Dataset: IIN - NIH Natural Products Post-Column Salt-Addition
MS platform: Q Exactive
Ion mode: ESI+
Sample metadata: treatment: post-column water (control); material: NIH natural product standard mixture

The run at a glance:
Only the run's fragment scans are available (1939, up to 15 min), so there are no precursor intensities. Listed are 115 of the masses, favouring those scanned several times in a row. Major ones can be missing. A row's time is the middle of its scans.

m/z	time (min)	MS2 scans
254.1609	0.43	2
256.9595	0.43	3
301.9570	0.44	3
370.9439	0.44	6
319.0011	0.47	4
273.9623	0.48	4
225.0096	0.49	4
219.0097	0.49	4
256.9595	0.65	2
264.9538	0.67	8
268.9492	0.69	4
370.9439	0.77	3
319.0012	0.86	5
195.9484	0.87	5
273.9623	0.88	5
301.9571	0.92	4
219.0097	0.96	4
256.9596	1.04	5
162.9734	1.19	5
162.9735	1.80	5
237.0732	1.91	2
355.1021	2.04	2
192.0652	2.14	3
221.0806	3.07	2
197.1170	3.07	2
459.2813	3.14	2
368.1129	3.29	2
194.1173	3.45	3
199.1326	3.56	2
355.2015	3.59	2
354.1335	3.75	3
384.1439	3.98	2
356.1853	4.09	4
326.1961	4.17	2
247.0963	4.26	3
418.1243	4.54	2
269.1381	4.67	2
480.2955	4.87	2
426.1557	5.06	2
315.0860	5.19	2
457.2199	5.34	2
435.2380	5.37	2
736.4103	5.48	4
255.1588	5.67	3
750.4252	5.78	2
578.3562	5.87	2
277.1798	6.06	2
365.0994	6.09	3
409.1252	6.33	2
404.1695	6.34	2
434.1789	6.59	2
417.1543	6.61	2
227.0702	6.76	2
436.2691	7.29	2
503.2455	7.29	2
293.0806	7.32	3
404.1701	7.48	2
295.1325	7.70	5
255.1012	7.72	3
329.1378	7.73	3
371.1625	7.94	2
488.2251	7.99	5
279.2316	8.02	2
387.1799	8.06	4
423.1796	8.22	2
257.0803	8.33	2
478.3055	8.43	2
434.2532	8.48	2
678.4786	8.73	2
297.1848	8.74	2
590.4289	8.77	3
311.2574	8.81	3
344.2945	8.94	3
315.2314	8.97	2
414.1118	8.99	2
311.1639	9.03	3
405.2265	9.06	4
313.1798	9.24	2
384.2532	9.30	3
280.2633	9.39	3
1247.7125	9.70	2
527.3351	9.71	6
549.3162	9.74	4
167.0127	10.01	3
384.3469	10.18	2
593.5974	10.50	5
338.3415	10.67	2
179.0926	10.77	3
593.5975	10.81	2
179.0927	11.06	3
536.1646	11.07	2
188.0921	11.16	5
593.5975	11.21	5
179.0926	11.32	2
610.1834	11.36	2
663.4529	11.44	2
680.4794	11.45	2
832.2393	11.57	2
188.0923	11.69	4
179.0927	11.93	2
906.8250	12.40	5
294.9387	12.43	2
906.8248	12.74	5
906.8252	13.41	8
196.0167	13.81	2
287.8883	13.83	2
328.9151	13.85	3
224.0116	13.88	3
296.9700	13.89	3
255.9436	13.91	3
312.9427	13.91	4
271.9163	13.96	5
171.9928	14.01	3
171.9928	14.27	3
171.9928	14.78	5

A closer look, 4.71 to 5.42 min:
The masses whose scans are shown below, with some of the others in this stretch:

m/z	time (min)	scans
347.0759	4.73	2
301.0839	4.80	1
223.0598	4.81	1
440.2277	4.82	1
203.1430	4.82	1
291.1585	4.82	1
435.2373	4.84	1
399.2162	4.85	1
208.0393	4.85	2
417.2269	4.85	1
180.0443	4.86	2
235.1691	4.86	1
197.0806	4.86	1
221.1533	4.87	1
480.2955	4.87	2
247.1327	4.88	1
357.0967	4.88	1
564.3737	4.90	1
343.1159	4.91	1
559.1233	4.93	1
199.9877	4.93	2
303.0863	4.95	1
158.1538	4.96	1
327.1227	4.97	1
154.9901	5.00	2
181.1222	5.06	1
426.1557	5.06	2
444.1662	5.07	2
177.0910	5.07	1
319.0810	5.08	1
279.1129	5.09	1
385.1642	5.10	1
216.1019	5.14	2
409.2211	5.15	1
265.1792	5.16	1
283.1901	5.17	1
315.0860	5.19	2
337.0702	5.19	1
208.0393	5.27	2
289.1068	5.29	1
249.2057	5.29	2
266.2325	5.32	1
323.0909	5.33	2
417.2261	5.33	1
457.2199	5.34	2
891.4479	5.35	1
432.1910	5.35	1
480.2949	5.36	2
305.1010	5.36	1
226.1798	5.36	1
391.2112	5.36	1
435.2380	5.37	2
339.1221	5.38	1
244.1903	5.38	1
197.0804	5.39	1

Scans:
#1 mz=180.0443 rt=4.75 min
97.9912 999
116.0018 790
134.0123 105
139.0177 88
Probably not a sample metabolite as such: calcium adduct ion, CaC6H10N3O+. (p = 0.90)

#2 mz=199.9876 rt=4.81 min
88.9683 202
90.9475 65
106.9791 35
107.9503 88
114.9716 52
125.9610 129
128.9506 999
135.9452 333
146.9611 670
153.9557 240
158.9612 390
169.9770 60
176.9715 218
Likely inorganic or metal-containing ion. (p = 0.80)

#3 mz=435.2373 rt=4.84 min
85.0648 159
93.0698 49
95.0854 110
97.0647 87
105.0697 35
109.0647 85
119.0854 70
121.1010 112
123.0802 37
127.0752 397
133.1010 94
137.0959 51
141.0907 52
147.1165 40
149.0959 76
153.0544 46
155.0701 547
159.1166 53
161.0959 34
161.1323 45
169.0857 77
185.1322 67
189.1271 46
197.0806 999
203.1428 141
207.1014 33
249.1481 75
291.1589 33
Likely Verrucosidinol, COc1c(C)c(C(C)(O)C(O)C(C)=CC(C)=CC2(C)OC(C)C3(C)OC23)oc(=O)c1C or a close isomer (C24H34O7, [M+H]+). (p = 0.74). Likely class: Pyrans.
Assigned peaks: 249.1481 C15H21O3+ (C9H14O4 lost); 203.1428 C14H19O+; 197.0806 C10H13O4+; 189.1271 C13H17O+; 185.1322 C14H17+; 169.0857 C9H13O3+; 161.1323 C12H17+; 159.1166 C12H15+; 155.0701 C8H11O3+; 153.0544 C8H9O3+; 149.0959 C10H13O+; 141.0907 C8H13O2+; 137.0959 C9H13O+; 133.1010 C10H13+; 127.0752 C7H11O2+; 121.1010 C9H13+; 119.0854 C9H11+; 109.0647 C7H9O+; 97.0647 C6H9O+; 95.0854 C7H11+; 93.0698 C7H9+; 85.0648 C5H9O+

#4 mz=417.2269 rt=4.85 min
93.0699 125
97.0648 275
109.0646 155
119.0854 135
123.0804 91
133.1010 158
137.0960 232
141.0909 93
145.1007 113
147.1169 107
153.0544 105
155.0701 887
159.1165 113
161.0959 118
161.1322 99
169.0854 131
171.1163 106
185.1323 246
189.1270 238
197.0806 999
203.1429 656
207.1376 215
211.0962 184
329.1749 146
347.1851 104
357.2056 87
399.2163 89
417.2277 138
Comes out with scan 3, and the two masses fit one molecule, C24H34O7, as [M+H]+ there and [M+H-H2O]+ here. The ion is then C24H33O6+.
Assigned peaks: 417.2277 precursor; 399.2163 C24H31O5+ (H2O lost); 357.2056 C22H29O4+ (C2H4O2 lost); 347.1851 C20H27O5+ (C4H6O lost); 329.1749 C20H25O4+ (C4H8O2 lost); 211.0962 C11H15O4+; 207.1376 C13H19O2+; 203.1429 C14H19O+; 197.0806 C10H13O4+; 189.1270 C13H17O+; 185.1323 C14H17+; 171.1163 C13H15+; 169.0854 C9H13O3+; 161.1322 C12H17+; 161.0959 C11H13O+; 159.1165 C12H15+; 155.0701 C8H11O3+; 153.0544 C8H9O3+; 147.1169 C11H15+; 145.1007 C11H13+; 141.0909 C8H13O2+; 137.0960 C9H13O+; 133.1010 C10H13+; 123.0804 C8H11O+; 119.0854 C9H11+; 109.0646 C7H9O+; 97.0648 C6H9O+; 93.0699 C7H9+

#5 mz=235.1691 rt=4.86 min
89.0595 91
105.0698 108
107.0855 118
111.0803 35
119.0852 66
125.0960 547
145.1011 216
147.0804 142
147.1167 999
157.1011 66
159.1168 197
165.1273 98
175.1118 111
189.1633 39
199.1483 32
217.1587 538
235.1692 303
The ion is C15H23O2+. (p = 0.99).
Assigned peaks: 235.1692 precursor; 217.1587 C15H21O+ (H2O lost); 175.1118 C12H15O+ (C3H8O lost); 165.1273 C11H17O+ (C4H6O lost); 159.1168 C12H15+ (C3H8O2 lost); 157.1011 C12H13+; 147.1167 C11H15+ (C4H8O2 lost); 147.0804 C10H11O+ (C5H12O lost); 145.1011 C11H13+ (C4H10O2 lost); 125.0960 C8H13O+ (C7H10O lost); 119.0852 C9H11+ (C6H12O2 lost); 107.0855 C8H11+ (C7H12O2 lost); 105.0698 C8H9+ (C7H14O2 lost)

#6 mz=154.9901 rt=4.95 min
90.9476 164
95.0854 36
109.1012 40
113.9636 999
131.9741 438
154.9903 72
Probably not a sample metabolite as such: iron adduct ion, FeC4H7N2O+. (p = 0.92)

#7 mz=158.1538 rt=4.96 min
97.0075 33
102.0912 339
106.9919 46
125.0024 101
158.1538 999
Likely formula C9H19NO ([M+H]+, ion C9H20NO+). (p = 0.82).
Assigned peaks: 158.1538 precursor; 102.0912 C5H12NO+ (C4H8 lost)

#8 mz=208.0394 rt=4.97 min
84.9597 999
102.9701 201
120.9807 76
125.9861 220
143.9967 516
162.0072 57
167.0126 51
Probably not a sample metabolite as such: calcium adduct ion, CaC7H10N3O2+. (p = 0.80)

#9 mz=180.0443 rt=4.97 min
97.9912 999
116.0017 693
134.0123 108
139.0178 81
Probably not a sample metabolite as such: calcium adduct ion, CaC6H10N3O+. (p = 0.90)

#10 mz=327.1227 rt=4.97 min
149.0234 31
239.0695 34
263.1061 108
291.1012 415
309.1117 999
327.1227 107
The ion is C19H19O5+. (p = 1.00).
Assigned peaks: 327.1227 precursor; 309.1117 C19H17O4+ (H2O lost); 291.1012 C19H15O3+ (2 H2O lost); 263.1061 C18H15O2+ (CH2O2 + H2O lost)

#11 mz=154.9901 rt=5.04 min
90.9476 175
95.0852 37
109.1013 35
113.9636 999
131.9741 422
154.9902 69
Probably not a sample metabolite as such: iron adduct ion, FeC4H7N2O+. (p = 0.92)

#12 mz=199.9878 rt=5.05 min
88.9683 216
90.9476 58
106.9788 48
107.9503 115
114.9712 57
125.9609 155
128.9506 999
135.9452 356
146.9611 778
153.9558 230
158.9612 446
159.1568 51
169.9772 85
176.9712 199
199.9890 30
Likely inorganic or metal-containing ion. (p = 0.80)

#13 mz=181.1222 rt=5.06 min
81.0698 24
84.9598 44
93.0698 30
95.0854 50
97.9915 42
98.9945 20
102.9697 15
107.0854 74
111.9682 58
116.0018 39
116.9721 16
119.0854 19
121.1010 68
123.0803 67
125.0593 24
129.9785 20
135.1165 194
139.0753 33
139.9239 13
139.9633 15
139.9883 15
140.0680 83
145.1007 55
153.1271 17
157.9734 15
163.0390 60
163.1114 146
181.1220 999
Likely Dihydroactinidiolide, CC1(C)CCCC2(C)OC(=O)C=C12 (C11H16O2, [M+H]+). (p = 0.79). Likely class: Benzofurans.
Structure candidates for C11H16O2 [M+H]+, most likely first: 0.79 Dihydroactinidiolide, CC1(C)CCCC2(C)OC(=O)C=C12; 0.21 something else
Assigned peaks: 181.1220 precursor; 163.1114 C11H15O+ (H2O lost); 153.1271 C10H17O+ (CO lost); 145.1007 C11H13+ (2 H2O lost); 139.0753 C8H11O2+ (C3H6 lost); 135.1165 C10H15+ (CH2O2 lost); 125.0593 C7H9O2+ (C4H8 lost); 123.0803 C8H11O+ (C3H6O lost); 121.1010 C9H13+ (C2H4O2 lost); 119.0854 C9H11+ (C2H6O2 lost); 107.0854 C8H11+ (C3H6O2 lost); 95.0854 C7H11+ (C4H6O2 lost); 93.0698 C7H9+ (C4H8O2 lost); 81.0698 C6H9+ (C5H8O2 lost)

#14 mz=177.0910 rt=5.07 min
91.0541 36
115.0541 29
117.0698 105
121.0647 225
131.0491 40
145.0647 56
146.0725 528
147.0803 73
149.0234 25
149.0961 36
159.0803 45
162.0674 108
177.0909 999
The ion is C11H13O2+. (p = 1.00).
Assigned peaks: 177.0909 precursor; 162.0674 C10H10O2+•; 159.0803 C11H11O+ (H2O lost); 149.0961 C10H13O+ (CO lost); 147.0803 C10H11O+ (CH2O lost); 146.0725 C10H10O+•; 145.0647 C10H9O+ (CH4O lost); 131.0491 C9H7O+ (C2H6O lost); 121.0647 C8H9O+ (C3H4O lost); 117.0698 C9H9+ (C2H4O2 lost); 115.0541 C9H7+ (C2H6O2 lost); 91.0541 C7H7+ (C4H6O2 lost)

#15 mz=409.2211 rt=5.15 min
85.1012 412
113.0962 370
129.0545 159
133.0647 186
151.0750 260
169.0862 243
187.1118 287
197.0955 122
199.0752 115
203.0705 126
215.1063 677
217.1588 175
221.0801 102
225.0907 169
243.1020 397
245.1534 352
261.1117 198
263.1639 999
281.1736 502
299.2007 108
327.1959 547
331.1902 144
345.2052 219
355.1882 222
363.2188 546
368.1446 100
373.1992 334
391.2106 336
Likely formula C22H32O7 ([M+H]+, ion C22H33O7+). (p = 0.90).
Structure candidates for C22H32O7 [M+H]+, most likely first: 0.41 Trichodermatide A, CCCCCCC1OC23CCC(O)C4(O)OC5=C(C(=O)C(O)CC5)C(CC1O2)C34; 0.59 something else
Assigned peaks: 391.2106 C22H31O6+ (H2O lost); 345.2052 C21H29O4+ (CH2O2 + H2O lost); 331.1902 C20H27O4+ (C2H6O3 lost); 327.1959 C21H27O3+; 299.2007 C20H27O2+ (C2H6O5 lost); 281.1736 C16H25O4+ (C6H8O3 lost); 263.1639 C16H23O3+ (C6H10O4 lost); 261.1117 C15H17O4+ (C7H16O3 lost); 245.1534 C16H21O2+ (C6H12O5 lost); 221.0801 C12H13O4+ (C10H20O3 lost); 217.1588 C15H21O+ (C7H12O6 lost); 215.1063 C14H15O2+ (C8H18O5 lost); 203.0705 C12H11O3+; 199.0752 C13H11O2+; 197.0955 C14H13O+; 187.1118 C13H15O+; 169.0862 C9H13O3+; 151.0750 C9H11O2+; 133.0647 C9H9O+; 129.0545 C6H9O3+; 113.0962 C7H13O+; 85.1012 C6H13+

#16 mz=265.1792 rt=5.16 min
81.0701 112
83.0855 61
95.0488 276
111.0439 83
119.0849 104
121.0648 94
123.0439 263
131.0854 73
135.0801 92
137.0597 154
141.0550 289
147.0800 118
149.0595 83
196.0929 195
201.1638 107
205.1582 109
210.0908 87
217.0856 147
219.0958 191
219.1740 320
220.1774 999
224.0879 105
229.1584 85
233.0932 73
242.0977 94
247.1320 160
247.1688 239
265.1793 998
The ion is C16H25O3+. (p = 0.94).
Assigned peaks: 265.1793 precursor; 247.1688 C16H23O2+ (H2O lost); 229.1584 C16H21O+ (2 H2O lost); 219.1740 C15H23O+ (CH2O2 lost); 205.1582 C14H21O+ (C2H4O2 lost); 201.1638 C15H21+ (CH2O2 + H2O lost); 149.0595 C9H9O2+ (C7H16O lost); 147.0800 C10H11O+ (C6H14O2 lost); 141.0550 C7H9O3+ (C9H16 lost); 137.0597 C8H9O2+ (C8H16O lost); 135.0801 C9H11O+ (C7H14O2 lost); 131.0854 C10H11+ (C6H14O3 lost); 123.0439 C7H7O2+ (C9H18O lost); 121.0648 C8H9O+ (C8H16O2 lost); 119.0849 C9H11+ (C7H14O3 lost); 111.0439 C6H7O2+ (C10H18O lost); 95.0488 C6H7O+ (C10H18O2 lost); 83.0855 C6H11+ (C10H14O3 lost); 81.0701 C6H9+ (C10H16O3 lost)

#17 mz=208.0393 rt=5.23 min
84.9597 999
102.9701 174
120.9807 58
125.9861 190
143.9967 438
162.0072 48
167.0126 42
Probably not a sample metabolite as such: calcium adduct ion, CaC7H10N3O2+. (p = 0.80)

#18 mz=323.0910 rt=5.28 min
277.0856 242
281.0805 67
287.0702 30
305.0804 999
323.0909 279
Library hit: Tetrangomycin; C19H14O5; [M+H]+; CC1(O)CC(=O)c2c(ccc3c2C(=O)c2cccc(O)c2C3=O)C1. Isomers are not excluded. (Phenylpropanoids and polyketides / Angucyclines).
Assigned peaks: 323.0909 precursor; 305.0804 C19H13O4+ (H2O lost); 287.0702 C19H11O3+ (2 H2O lost); 281.0805 C17H13O4+ (C2H2O lost); 277.0856 C18H13O3+ (CH2O2 lost)

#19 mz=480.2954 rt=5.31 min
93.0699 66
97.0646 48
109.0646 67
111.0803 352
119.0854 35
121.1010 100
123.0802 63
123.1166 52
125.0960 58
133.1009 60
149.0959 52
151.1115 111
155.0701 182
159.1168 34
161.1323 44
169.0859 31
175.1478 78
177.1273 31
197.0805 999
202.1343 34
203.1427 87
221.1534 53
Level 3: related to the [M+NH4]+ ion of Verrucosidinol, COc1c(C)c(C(C)(O)C(O)C(C)=CC(C)=CC2(C)OC(C)C3(C)OC23)oc(=O)c1C, with +C2H4 (+28.0313 Da). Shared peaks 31, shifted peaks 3. Formula C26H38O7, [M+NH4]+. The scaffold is a hypothesis.
Assigned peaks: 221.1534 C14H21O2+; 203.1427 C14H19O+; 197.0805 C10H13O4+; 177.1273 C12H17O+; 175.1478 C13H19+; 169.0859 C9H13O3+; 161.1323 C12H17+; 159.1168 C12H15+; 155.0701 C8H11O3+; 151.1115 C10H15O+; 149.0959 C10H13O+; 133.1009 C10H13+; 125.0960 C8H13O+; 123.1166 C9H15+; 123.0802 C8H11O+; 121.1010 C9H13+; 119.0854 C9H11+; 111.0803 C7H11O+; 109.0646 C7H9O+; 97.0646 C6H9O+; 93.0699 C7H9+

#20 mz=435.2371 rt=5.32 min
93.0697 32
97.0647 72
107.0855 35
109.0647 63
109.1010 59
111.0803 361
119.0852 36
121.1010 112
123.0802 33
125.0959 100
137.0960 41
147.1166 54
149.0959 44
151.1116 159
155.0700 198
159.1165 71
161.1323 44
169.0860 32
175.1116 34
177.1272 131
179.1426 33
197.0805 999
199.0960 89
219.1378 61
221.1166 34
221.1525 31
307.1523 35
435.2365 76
Likely Penicyrone B, COc1c(C)c(C(C)(O)C=C(C)C(O)C(C)=CC2(C)OC(C)C3(C)OC23)oc(=O)c1C or a close isomer (C24H34O7, [M+H]+). (p = 0.73).
Structure candidates for C24H34O7 [M+H]+, most likely first: 0.07 Penicyrone B, COc1c(C)c(C(C)(O)C=C(C)C(O)C(C)=CC2(C)OC(C)C3(C)OC23)oc(=O)c1C; 0.06 Verrucosidinol, COc1c(C)c(C(C)(O)C(O)C(C)=CC(C)=CC2(C)OC(C)C3(C)OC23)oc(=O)c1C; 0.87 something else
Assigned peaks: 435.2365 precursor; 219.1378 C14H19O2+; 199.0960 C10H15O4+; 197.0805 C10H13O4+; 177.1272 C12H17O+; 161.1323 C12H17+; 159.1165 C12H15+; 155.0700 C8H11O3+; 151.1116 C10H15O+; 149.0959 C10H13O+; 147.1166 C11H15+; 137.0960 C9H13O+; 125.0959 C8H13O+; 121.1010 C9H13+; 111.0803 C7H11O+; 109.1010 C8H13+; 109.0647 C7H9O+; 97.0647 C6H9O+

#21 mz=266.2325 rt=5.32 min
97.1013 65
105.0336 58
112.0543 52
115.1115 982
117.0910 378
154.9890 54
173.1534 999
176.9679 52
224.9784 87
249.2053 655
Likely Tri(propylene glycol) butyl ether, CCCCOCC(C)OCC(C)OCC(C)O (C13H28O4, [M+NH4]+). (p = 0.70). Likely class: Organooxygen compounds.
Structure candidates for C13H28O4 [M+NH4]+, most likely first: 0.70 Tri(propylene glycol) butyl ether, CCCCOCC(C)OCC(C)OCC(C)O; 0.08 3-[3-(3-butoxypropoxy)propoxy]propan-1-ol, CCCCOCCCOCCCOCCCO; 0.22 something else
Assigned peaks: 249.2053 C13H29O4+ (NH3 lost); 173.1534 C10H21O2+ from *C(C)COC(C)COCCCC; 117.0910 C6H13O2+ from *CC(C)OCC(C)O; 115.1115 C7H15O+ from *C(C)COCCCC; 97.1013 C7H13+

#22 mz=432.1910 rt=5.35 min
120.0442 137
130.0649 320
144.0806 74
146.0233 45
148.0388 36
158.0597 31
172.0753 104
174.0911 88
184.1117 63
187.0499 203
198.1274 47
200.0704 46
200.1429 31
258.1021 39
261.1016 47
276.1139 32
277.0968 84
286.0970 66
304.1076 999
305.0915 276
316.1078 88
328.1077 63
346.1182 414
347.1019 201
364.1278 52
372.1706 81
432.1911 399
[M+H]+ of C25H25N3O4; best candidate, uncertain: Asterrelenin, C=CC(C)(C)C12CC3(O)C(=O)Nc4ccccc4C(=O)N3C1N(C(C)=O)c1ccccc12. (p = 0.63). Likely class: Indoles and derivatives.
Structure candidates for C25H25N3O4 [M+H]+, most likely first: 0.63 Asterrelenin, C=CC(C)(C)C12CC3(O)C(=O)Nc4ccccc4C(=O)N3C1N(C(C)=O)c1ccccc12; 0.03 LL-S490beta, C=CC(C)(C)C12CC3C(=O)Nc4ccccc4C(=O)N3C1N(OC(C)=O)c1ccccc12; 0.34 something else
Assigned peaks: 432.1911 precursor; 372.1706 C23H22N3O2+ (C2H4O2 lost); 364.1278 C20H18N3O4+ (C5H8 lost); 347.1019 C20H15N2O4+ (C5H11N lost); 346.1182 C20H16N3O3+ (C5H10O lost); 328.1077 C20H14N3O2+ (C5H12O2 lost); 316.1078 C19H14N3O2+ (C6H12O2 lost); 305.0915 C18H13N2O3+ (C7H13NO lost); 304.1076 C18H14N3O2+ (C7H12O2 lost); 286.0970 C18H12N3O+ (C7H14O3 lost); 277.0968 C17H13N2O2+ (C8H13NO2 lost); 261.1016 C17H13N2O+ (C8H13NO3 lost); 200.0704 C12H10NO2+; 198.1274 C14H16N+; 187.0499 C10H7N2O2+; 184.1117 C13H14N+; 174.0911 C11H12NO+; 172.0753 C11H10NO+; 144.0806 C10H10N+; 130.0649 C9H8N+; 120.0442 C7H6NO+

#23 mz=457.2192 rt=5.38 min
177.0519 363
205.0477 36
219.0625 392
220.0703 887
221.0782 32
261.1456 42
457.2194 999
Comes out with scan 20, and the two masses fit one molecule, C24H34O7, as [M+H]+ there and [M+Na]+ here. So this ion is probably C24H34NaO7+.
Structure candidates for C24H34O7 [M+Na]+, most likely first: 0.23 Penicyrone B, COc1c(C)c(C(C)(O)C=C(C)C(O)C(C)=CC2(C)OC(C)C3(C)OC23)oc(=O)c1C; 0.12 Verrucosidinol, COc1c(C)c(C(C)(O)C(O)C(C)=CC(C)=CC2(C)OC(C)C3(C)OC23)oc(=O)c1C; 0.05 Methyl norpenicyrone, COc1cc(=O)oc(C(C)(O)C=C(C)C(OC)C(C)=CC2(C)OC(C)C3(C)OC23)c1C; 0.60 something else
Assigned peaks: 457.2194 precursor; 261.1456 C14H22NaO3+ (C10H12O4 lost); 220.0703 C10H13NaO4+•; 219.0625 C10H12NaO4+; 205.0477 C9H10NaO4+; 177.0519 C8H10NaO3+

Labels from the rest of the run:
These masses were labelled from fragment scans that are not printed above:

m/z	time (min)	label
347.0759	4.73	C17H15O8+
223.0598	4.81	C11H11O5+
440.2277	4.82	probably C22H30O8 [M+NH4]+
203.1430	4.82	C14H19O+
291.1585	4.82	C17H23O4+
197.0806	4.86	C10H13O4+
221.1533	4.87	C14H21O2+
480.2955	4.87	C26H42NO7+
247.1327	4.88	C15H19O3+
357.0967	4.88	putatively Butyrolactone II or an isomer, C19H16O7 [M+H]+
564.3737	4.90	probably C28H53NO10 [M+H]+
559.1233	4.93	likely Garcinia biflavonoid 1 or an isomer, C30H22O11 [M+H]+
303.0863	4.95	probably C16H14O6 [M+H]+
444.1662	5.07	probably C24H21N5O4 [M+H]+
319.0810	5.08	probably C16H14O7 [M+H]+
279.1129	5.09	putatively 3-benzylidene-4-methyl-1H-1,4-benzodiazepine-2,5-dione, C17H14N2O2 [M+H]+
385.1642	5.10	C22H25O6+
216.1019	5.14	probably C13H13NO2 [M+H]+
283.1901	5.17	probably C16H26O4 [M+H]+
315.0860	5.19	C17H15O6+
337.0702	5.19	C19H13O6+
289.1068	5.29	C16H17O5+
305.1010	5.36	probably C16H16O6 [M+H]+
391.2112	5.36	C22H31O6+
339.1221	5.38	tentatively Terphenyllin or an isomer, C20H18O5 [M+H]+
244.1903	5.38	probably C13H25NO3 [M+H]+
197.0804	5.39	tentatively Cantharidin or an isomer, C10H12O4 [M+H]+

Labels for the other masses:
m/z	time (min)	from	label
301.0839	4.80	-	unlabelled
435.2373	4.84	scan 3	likely Verrucosidinol or an isomer, C24H34O7 [M+H]+
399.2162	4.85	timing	probably [M+H-2H2O]+ of the molecule that gives 435.2373 (likely Verrucosidinol or an isomer)
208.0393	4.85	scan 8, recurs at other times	probably a calcium adduct ion (perhaps background, or a peak's tail)
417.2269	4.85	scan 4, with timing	probably [M+H-H2O]+ of the molecule that gives 435.2373 (likely Verrucosidinol or an isomer)
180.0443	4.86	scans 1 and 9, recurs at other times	probably a calcium adduct ion (perhaps background, or a peak's tail)
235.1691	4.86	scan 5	C15H23O2+
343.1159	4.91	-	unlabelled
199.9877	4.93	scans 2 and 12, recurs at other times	probably an inorganic or metal-containing ion (perhaps background, or a peak's tail)
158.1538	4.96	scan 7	probably C9H19NO [M+H]+
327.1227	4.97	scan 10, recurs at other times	C19H19O5+ (perhaps background, or a peak's tail)
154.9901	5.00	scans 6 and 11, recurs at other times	probably an iron adduct ion (perhaps background, or a peak's tail)
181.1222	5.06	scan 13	likely Dihydroactinidiolide, C11H16O2 [M+H]+
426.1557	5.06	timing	probably [M+H-H2O]+ of the molecule that gives 444.1662 (C24H21N5O4)
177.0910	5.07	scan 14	C11H13O2+
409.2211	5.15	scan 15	probably C22H32O7 [M+H]+
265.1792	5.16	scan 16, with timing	probably [M+H-H2O]+ of the molecule that gives 283.1901 (C16H26O4)
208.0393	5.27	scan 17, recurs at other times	probably a calcium adduct ion (perhaps background, or a peak's tail)
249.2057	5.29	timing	probably [M+H]+ of the molecule that gives 266.2325 (likely Tri(propylene glycol) butyl ether), usually a lab contaminant
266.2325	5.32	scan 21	likely Tri(propylene glycol) butyl ether, C13H28O4 [M+NH4]+, usually a lab contaminant
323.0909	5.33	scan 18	putatively Tetrangomycin, C19H14O5 [M+H]+
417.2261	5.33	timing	probably [M+H-H2O]+ of the molecule that gives 435.2380 (likely Penicyrone B or an isomer)
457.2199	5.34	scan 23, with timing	probably [M+Na]+ of the molecule that gives 435.2380 (likely Penicyrone B or an isomer)
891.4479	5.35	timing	probably [2M+Na]+ of the molecule that gives 435.2380 (likely Penicyrone B or an isomer)
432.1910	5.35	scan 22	tentatively Asterrelenin, C25H25N3O4 [M+H]+
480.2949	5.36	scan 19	probably C26H38O7 [M+NH4]+
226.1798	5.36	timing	probably [M+H-H2O]+ of the molecule that gives 244.1903 (C13H25NO3)
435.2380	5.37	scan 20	likely Penicyrone B or an isomer, C24H34O7 [M+H]+

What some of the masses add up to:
- At 4.84 min, 3 masses probably come from one molecule, likely Verrucosidinol or an isomer (C24H34O7): 435.2373 [M+H]+, 417.2269 [M+H-H2O]+ and 399.2162 [M+H-2H2O]+.
- At 5.07 min, 2 masses probably come from one molecule, C24H21N5O4: 444.1662 [M+H]+ and 426.1557 [M+H-H2O]+.
- At 5.17 min, 2 masses probably come from one molecule, C16H26O4: 283.1901 [M+H]+ and 265.1792 [M+H-H2O]+.
- At 5.32 min, 2 masses probably come from one molecule, likely Tri(propylene glycol) butyl ether (C13H28O4), usually a lab contaminant: 266.2325 [M+NH4]+ and 249.2057 [M+H]+.
- At 5.37 min, 4 masses probably come from one molecule, likely Penicyrone B or an isomer (C24H34O7): 435.2380 [M+H]+, 457.2199 [M+Na]+, 417.2261 [M+H-H2O]+ and 891.4479 [2M+Na]+.
- At 5.38 min, 2 masses probably come from one molecule, C13H25NO3: 244.1903 [M+H]+ and 226.1798 [M+H-H2O]+.